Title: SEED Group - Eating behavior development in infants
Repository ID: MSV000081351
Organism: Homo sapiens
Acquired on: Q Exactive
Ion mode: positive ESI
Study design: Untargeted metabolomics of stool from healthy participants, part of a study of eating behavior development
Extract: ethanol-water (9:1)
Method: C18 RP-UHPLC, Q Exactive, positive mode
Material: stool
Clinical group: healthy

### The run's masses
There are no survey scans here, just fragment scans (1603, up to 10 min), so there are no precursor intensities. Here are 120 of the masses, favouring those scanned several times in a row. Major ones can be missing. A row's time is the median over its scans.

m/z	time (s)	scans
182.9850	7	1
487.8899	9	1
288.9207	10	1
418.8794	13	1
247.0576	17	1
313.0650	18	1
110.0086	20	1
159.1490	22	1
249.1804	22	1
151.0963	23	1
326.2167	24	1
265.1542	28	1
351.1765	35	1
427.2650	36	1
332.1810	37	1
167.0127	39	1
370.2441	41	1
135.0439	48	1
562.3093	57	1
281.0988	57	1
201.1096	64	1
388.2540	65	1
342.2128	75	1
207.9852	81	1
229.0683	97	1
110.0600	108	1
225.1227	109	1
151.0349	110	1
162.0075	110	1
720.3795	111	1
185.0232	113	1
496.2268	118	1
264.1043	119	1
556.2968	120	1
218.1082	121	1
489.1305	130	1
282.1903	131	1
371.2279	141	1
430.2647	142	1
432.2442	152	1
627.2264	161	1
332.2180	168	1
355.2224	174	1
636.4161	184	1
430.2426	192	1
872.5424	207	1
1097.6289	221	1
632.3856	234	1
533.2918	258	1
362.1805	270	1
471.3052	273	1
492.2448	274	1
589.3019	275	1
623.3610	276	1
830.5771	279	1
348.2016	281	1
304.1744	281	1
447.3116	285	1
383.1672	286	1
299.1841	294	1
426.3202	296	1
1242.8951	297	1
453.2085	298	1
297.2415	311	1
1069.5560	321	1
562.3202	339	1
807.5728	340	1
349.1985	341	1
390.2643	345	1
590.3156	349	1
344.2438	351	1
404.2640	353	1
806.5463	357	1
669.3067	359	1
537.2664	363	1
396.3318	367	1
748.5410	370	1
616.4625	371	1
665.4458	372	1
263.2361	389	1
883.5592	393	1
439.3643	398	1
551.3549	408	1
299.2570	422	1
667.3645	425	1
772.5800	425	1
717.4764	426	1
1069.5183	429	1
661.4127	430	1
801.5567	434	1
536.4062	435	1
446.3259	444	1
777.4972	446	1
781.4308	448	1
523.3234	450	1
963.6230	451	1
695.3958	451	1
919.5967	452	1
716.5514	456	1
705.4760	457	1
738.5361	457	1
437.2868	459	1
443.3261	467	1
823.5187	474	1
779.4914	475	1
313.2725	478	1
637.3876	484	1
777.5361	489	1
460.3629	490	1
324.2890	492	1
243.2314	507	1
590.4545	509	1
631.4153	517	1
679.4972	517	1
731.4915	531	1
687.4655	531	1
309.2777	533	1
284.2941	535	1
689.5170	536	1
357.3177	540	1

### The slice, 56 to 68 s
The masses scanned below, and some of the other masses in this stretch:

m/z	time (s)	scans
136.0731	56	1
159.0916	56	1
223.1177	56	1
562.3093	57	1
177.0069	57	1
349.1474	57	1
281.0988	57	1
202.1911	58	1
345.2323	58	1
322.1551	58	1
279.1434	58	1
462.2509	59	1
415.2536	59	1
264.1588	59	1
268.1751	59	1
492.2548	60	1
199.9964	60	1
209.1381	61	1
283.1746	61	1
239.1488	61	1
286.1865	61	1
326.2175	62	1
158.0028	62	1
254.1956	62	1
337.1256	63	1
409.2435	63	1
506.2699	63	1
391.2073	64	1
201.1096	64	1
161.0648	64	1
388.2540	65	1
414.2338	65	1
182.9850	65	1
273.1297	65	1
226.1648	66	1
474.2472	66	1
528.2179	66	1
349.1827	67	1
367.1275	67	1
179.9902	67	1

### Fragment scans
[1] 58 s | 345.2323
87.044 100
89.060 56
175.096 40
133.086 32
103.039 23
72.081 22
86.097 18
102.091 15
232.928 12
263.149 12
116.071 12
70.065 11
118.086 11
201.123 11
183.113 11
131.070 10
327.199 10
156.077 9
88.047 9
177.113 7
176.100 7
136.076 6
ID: By mass alone: 118.086 C5H12NO2+, 116.071 C5H10NO2+, 103.039 C4H7O3+, 89.060 C4H9O2+, 87.044 C4H7O2+, 86.097 C5H12N+, 72.081 C4H10N+, 70.065 C4H8N+. Commonly read as 89.060 (polyethylene glycol unit), 86.097 (leucine or isoleucine immonium), though other structures fit. No formula scored well. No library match.

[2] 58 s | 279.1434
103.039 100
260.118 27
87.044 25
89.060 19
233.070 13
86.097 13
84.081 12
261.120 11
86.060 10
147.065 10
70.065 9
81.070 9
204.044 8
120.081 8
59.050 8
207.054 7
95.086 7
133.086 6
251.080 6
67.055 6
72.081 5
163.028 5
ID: By mass alone: 120.081 C8H10N+, 103.039 C4H7O3+, 95.086 C7H11+, 89.060 C4H9O2+, 87.044 C4H7O2+, 86.097 C5H12N+, 86.060 C4H8NO+, 84.081 C5H10N+, 81.070 C6H9+, 72.081 C4H10N+, 70.065 C4H8N+, 67.055 C5H7+, 59.050 C3H7O+. Commonly read as 89.060 (polyethylene glycol unit), though other structures fit. No formula scored well. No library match.

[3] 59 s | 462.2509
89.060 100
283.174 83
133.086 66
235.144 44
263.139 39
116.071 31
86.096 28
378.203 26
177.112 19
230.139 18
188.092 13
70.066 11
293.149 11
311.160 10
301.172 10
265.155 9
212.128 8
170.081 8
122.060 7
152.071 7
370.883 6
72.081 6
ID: By mass alone: 116.071 C5H10NO2+, 89.060 C4H9O2+, 86.096 C5H12N+, 72.081 C4H10N+, 70.066 C4H8N+. Commonly read as 89.060 (polyethylene glycol unit), 86.096 (leucine or isoleucine immonium), though other structures fit. No formula scored well. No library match.

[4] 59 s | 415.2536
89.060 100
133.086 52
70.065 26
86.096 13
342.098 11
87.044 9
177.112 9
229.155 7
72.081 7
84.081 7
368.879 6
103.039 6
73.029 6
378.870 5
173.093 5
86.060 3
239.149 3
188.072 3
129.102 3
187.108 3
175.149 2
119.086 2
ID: By mass alone: 103.039 C4H7O3+, 89.060 C4H9O2+, 87.044 C4H7O2+, 86.096 C5H12N+, 84.081 C5H10N+, 73.029 C3H5O2+, 72.081 C4H10N+, 70.065 C4H8N+. Commonly read as 89.060 (polyethylene glycol unit), 70.065 (proline immonium), though other structures fit. No formula scored well. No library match.

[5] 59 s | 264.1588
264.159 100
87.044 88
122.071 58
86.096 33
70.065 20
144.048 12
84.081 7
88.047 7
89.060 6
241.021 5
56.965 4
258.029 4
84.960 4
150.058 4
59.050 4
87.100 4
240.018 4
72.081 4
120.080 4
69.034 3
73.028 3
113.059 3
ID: By mass alone: 89.060 C4H9O2+, 87.044 C4H7O2+, 86.096 C5H12N+, 84.081 C5H10N+, 70.065 C4H8N+. Commonly read as 86.096 (leucine or isoleucine immonium), 70.065 (proline immonium), though other structures fit. No formula scored well. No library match.

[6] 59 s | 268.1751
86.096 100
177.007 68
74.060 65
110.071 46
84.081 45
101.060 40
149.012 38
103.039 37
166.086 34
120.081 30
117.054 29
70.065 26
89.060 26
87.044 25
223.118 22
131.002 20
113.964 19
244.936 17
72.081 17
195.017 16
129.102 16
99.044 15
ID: Best ion formula, uncertain: C11H26NO6+. This spectrum alone may not be enough to confirm it.
Peaks:
  m/z 87.044 C4H7O2+
  m/z 89.060 C4H9O2+
  m/z 99.044 C5H7O2+
  m/z 101.060 C5H9O2+
  m/z 103.039 C4H7O3+
  m/z 117.054 C5H9O3+
  m/z 166.086 C9H12NO2+
  m/z 223.118 C9H19O6+

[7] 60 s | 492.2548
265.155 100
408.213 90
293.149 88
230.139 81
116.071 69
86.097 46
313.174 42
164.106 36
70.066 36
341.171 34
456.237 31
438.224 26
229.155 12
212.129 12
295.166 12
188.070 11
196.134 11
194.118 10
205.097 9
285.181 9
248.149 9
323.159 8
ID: Likely formula C21H37N3O10 ([M+H]+, ion C21H38N3O10+). Likely class: Carboxylic acids and derivatives.
Peaks:
  m/z 70.066 C4H8N+
  m/z 86.097 C5H12N+
  m/z 116.071 C5H10NO2+
  m/z 164.106 C10H14NO+
  m/z 188.070 C11H10NO2+
  m/z 194.118 C11H16NO2+
  m/z 196.134 C11H18NO2+
  m/z 205.097 C11H13N2O2+
  m/z 212.129 C11H18NO3+
  m/z 229.155 C11H21N2O3+
  m/z 230.139 C11H20NO4+
  m/z 248.149 C11H22NO5+
  m/z 265.155 C14H21N2O3+
  m/z 285.181 C14H25N2O4+
  m/z 295.166 C15H23N2O4+
  m/z 313.174 C15H25N2O5+
  m/z 341.171 C16H25N2O6+
  m/z 408.213 C20H30N3O6+
  m/z 438.224 C21H32N3O7+
  m/z 456.237 C21H34N3O8+
Possible structures for C21H37N3O10 [M+H]+ (probability):
  CC(C)CC(NCC(=O)C(O)C(O)C(O)CO)C(=O)NC(C(=O)N1CCCC1C(=O)O)C(C)O (in silico) 9%
  CCC(C)C(NCC(=O)C(O)C(O)C(O)CO)C(=O)NC(C(=O)N1CCCC1C(=O)O)C(C)O (in silico) 5%
  none of these 86%

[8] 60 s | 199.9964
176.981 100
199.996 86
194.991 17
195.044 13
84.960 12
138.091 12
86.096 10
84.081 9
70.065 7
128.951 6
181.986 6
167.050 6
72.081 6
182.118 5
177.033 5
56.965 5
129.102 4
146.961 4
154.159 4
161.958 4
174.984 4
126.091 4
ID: Probably not a sample metabolite as such: iron adduct ion, FeC2H9N4O2Na+.

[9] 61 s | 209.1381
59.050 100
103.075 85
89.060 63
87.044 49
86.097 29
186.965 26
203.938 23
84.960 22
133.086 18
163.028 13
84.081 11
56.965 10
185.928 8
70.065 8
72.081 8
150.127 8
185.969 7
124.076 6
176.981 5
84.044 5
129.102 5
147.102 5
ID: By mass alone: 147.102 C7H15O3+, 89.060 C4H9O2+, 86.097 C5H12N+, 84.081 C5H10N+, 84.044 C4H6NO+, 72.081 C4H10N+, 70.065 C4H8N+, 59.050 C3H7O+. Commonly read as 89.060 (polyethylene glycol unit), 86.097 (leucine or isoleucine immonium), though other structures fit. No formula scored well. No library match.

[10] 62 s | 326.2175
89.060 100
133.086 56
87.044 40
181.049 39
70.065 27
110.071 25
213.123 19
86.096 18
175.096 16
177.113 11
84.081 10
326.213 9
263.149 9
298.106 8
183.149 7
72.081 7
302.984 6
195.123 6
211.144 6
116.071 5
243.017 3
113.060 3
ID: Ion formula C14H32NO7+; adduct and structure open. This scan alone may not settle the call.
Peaks:
  m/z 87.044 C4H7O2+
  m/z 89.060 C4H9O2+
  m/z 175.096 C8H15O4+
  m/z 177.113 C8H17O4+
  m/z 195.123 C8H19O5+
  m/z 263.149 C12H23O6+
  m/z 326.213 C14H32NO7+ (precursor)

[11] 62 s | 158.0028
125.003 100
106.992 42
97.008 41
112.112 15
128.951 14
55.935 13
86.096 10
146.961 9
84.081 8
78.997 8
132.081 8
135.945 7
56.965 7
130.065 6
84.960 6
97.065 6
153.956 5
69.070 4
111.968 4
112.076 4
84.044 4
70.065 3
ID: No formula scored well. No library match.

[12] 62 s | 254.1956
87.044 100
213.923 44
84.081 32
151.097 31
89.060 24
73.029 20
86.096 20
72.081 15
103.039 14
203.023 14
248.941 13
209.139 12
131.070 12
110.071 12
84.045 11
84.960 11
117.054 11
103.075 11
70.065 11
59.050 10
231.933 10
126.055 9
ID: Best ion formula, uncertain: C11H28NO5+. This scan alone may not settle the call.
Peaks:
  m/z 59.050 C3H7O+
  m/z 73.029 C3H5O2+
  m/z 87.044 C4H7O2+
  m/z 89.060 C4H9O2+
  m/z 103.039 C4H7O3+
  m/z 103.075 C5H11O2+
  m/z 117.054 C5H9O3+
  m/z 131.070 C6H11O3+
  m/z 151.097 C6H15O4+
  m/z 209.139 C9H21O5+

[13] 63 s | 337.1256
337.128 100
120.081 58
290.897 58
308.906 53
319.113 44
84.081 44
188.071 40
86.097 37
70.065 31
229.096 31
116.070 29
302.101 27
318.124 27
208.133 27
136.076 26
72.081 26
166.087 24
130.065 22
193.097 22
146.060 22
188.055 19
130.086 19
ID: By mass alone: 136.076 C8H10NO+, 130.086 C6H12NO2+, 130.065 C9H8N+, 120.081 C8H10N+, 116.070 C5H10NO2+, 86.097 C5H12N+, 84.081 C5H10N+, 72.081 C4H10N+, 70.065 C4H8N+. Commonly read as 136.076 (tyrosine immonium), 130.065 (indole methylene), 120.081 (phenylalanine immonium), though other structures fit. No formula scored well. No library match.

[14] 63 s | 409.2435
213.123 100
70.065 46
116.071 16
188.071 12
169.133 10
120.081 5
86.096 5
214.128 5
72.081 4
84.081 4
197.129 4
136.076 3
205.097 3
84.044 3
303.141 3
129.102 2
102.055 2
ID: Likely formula C20H32N4O5 ([M+H]+, ion C20H33N4O5+). Likely class: Polypeptides.
Peaks:
  m/z 70.065 C4H8N+
  m/z 86.096 C5H12N+
  m/z 116.071 C5H10NO2+
  m/z 120.081 C8H10N+
  m/z 169.133 C9H17N2O+
  m/z 188.071 C11H10NO2+
  m/z 213.123 C10H17N2O3+
Possible structures for C20H32N4O5 [M+H]+ (probability):
  CC(C)C(N)C(=O)N1CCCC1C(=O)N1CCCC1C(=O)N1CCCC1C(=O)O (in silico) 8%
  CC(C)C(NC(=O)C1CCCN1)C(=O)N1CCCC1C(=O)N1CCCC1C(=O)O (in silico) 7%
  none of these 85%

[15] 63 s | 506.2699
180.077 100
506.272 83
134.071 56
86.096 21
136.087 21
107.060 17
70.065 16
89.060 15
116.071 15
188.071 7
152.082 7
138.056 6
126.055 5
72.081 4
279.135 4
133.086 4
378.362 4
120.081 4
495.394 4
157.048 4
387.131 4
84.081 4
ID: By mass alone: 138.056 C7H8NO2+, 136.087 C7H10N3+, 116.071 C5H10NO2+, 107.060 C6H7N2+, 89.060 C4H9O2+, 86.096 C5H12N+, 70.065 C4H8N+. Commonly read as 89.060 (polyethylene glycol unit), 86.096 (leucine or isoleucine immonium), 70.065 (proline immonium), though other structures fit. Candidate ion formulas, none certain: C22H40N3O10+, score 0.09. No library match.

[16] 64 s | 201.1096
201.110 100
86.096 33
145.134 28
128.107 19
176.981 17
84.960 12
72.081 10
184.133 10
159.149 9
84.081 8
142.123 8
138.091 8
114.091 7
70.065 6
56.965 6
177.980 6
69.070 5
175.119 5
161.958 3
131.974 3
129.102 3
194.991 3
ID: By mass alone: 129.102 C6H13N2O+, 84.081 C5H10N+, 72.081 C4H10N+, 70.065 C4H8N+. Commonly read as 84.081 (lysine or pipecolate immonium), 70.065 (proline immonium), though other structures fit. No formula scored well. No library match.

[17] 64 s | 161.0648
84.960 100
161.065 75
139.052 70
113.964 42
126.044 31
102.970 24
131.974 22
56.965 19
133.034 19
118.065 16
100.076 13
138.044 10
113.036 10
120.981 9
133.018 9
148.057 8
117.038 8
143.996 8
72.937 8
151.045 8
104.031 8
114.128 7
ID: Precursor loses C2H4 to 133.034. No formula scored well. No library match.

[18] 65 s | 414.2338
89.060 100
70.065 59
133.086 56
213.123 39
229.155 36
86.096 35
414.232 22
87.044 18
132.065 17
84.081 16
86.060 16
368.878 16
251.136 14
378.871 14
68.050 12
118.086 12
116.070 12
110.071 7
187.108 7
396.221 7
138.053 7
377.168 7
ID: Best ion formula, uncertain: C17H36NO10+.
Peaks:
  m/z 68.050 C4H6N+
  m/z 70.065 C4H8N+
  m/z 84.081 C5H10N+
  m/z 86.060 C4H8NO+
  m/z 86.096 C5H12N+
  m/z 87.044 C4H7O2+
  m/z 89.060 C4H9O2+
  m/z 116.070 C5H10NO2+
  m/z 118.086 C5H12NO2+
  m/z 132.065 C5H10NO3+
  m/z 396.221 C17H34NO9+
  m/z 414.232 C17H36NO10+ (precursor)

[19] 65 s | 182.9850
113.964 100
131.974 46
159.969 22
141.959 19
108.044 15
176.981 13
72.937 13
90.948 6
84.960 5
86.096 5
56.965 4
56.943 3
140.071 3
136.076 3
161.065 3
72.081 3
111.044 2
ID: Likely inorganic or metal-containing ion.

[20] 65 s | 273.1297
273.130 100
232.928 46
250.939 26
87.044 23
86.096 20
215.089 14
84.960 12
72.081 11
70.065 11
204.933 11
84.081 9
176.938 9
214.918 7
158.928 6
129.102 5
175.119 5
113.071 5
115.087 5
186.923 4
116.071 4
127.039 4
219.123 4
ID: Likely inorganic or metal-containing ion. This scan alone may not settle the call.

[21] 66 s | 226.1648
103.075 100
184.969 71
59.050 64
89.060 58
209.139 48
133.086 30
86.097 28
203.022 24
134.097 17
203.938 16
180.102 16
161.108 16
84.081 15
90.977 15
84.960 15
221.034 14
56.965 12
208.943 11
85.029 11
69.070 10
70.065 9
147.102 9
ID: Ion formula C9H24NO5+; adduct and structure open. Likely class: Organooxygen compounds.
Peaks:
  m/z 59.050 C3H7O+
  m/z 69.070 C5H9+
  m/z 85.029 C4H5O2+
  m/z 89.060 C4H9O2+
  m/z 103.075 C5H11O2+
  m/z 147.102 C7H15O3+
  m/z 209.139 C9H21O5+

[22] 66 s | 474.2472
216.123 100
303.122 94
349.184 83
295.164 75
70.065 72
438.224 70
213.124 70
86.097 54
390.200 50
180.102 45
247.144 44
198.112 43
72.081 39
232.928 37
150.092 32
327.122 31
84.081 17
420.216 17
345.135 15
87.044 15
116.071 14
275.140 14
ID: Best ion formula, uncertain: C21H36N3O9+. This scan alone may not settle the call.
Peaks:
  m/z 70.065 C4H8N+
  m/z 72.081 C4H10N+
  m/z 84.081 C5H10N+
  m/z 86.097 C5H12N+
  m/z 87.044 C4H7O2+
  m/z 116.071 C5H10NO2+
  m/z 150.092 C9H12NO+
  m/z 180.102 C10H14NO2+
  m/z 198.112 C10H16NO3+
  m/z 213.124 C10H17N2O3+
  m/z 216.123 C10H18NO4+
  m/z 247.144 C14H19N2O2+
  m/z 295.164 C15H23N2O4+
  m/z 327.122 C19H19O5+
  m/z 345.135 C19H21O6+
  m/z 390.200 C20H28N3O5+
  m/z 438.224 C21H32N3O7+
Possible structures for C21H35N3O9 [M+H]+ (probability):
  CC(C)C(NCC(=O)C(O)C(O)C(O)CO)C(=O)N1CCCC1C(=O)N1CCCC1C(=O)O (in silico) 13%
  none of these 87%

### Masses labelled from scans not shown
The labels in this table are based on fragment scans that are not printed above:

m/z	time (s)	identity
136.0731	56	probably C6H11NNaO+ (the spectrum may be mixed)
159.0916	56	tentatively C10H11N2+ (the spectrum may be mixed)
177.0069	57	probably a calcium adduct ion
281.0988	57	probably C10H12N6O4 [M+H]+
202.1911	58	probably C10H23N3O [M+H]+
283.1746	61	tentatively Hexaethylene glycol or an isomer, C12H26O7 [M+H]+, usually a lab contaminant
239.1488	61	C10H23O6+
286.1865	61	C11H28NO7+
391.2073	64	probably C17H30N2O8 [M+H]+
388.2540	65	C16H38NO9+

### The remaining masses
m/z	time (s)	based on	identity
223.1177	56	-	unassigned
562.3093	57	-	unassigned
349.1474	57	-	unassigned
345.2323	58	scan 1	unassigned
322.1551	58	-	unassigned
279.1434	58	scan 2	unassigned
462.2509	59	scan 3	unassigned
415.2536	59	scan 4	unassigned
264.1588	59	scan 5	unassigned
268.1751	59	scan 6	tentatively C11H26NO6+
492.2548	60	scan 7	probably C21H37N3O10 [M+H]+
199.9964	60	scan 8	probably an iron adduct ion
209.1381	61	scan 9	unassigned
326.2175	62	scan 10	probably C14H32NO7+
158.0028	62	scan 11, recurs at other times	unassigned (perhaps background, or a peak's tail)
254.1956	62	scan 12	tentatively C11H28NO5+
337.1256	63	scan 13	unassigned
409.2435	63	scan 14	probably C20H32N4O5 [M+H]+
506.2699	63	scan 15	unassigned
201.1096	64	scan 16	unassigned
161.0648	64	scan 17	unassigned
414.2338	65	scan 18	tentatively C17H36NO10+
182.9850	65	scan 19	probably an inorganic or metal-containing ion
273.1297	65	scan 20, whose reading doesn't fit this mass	unassigned
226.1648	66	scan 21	C9H24NO5+
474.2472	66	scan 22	tentatively C21H36N3O9+
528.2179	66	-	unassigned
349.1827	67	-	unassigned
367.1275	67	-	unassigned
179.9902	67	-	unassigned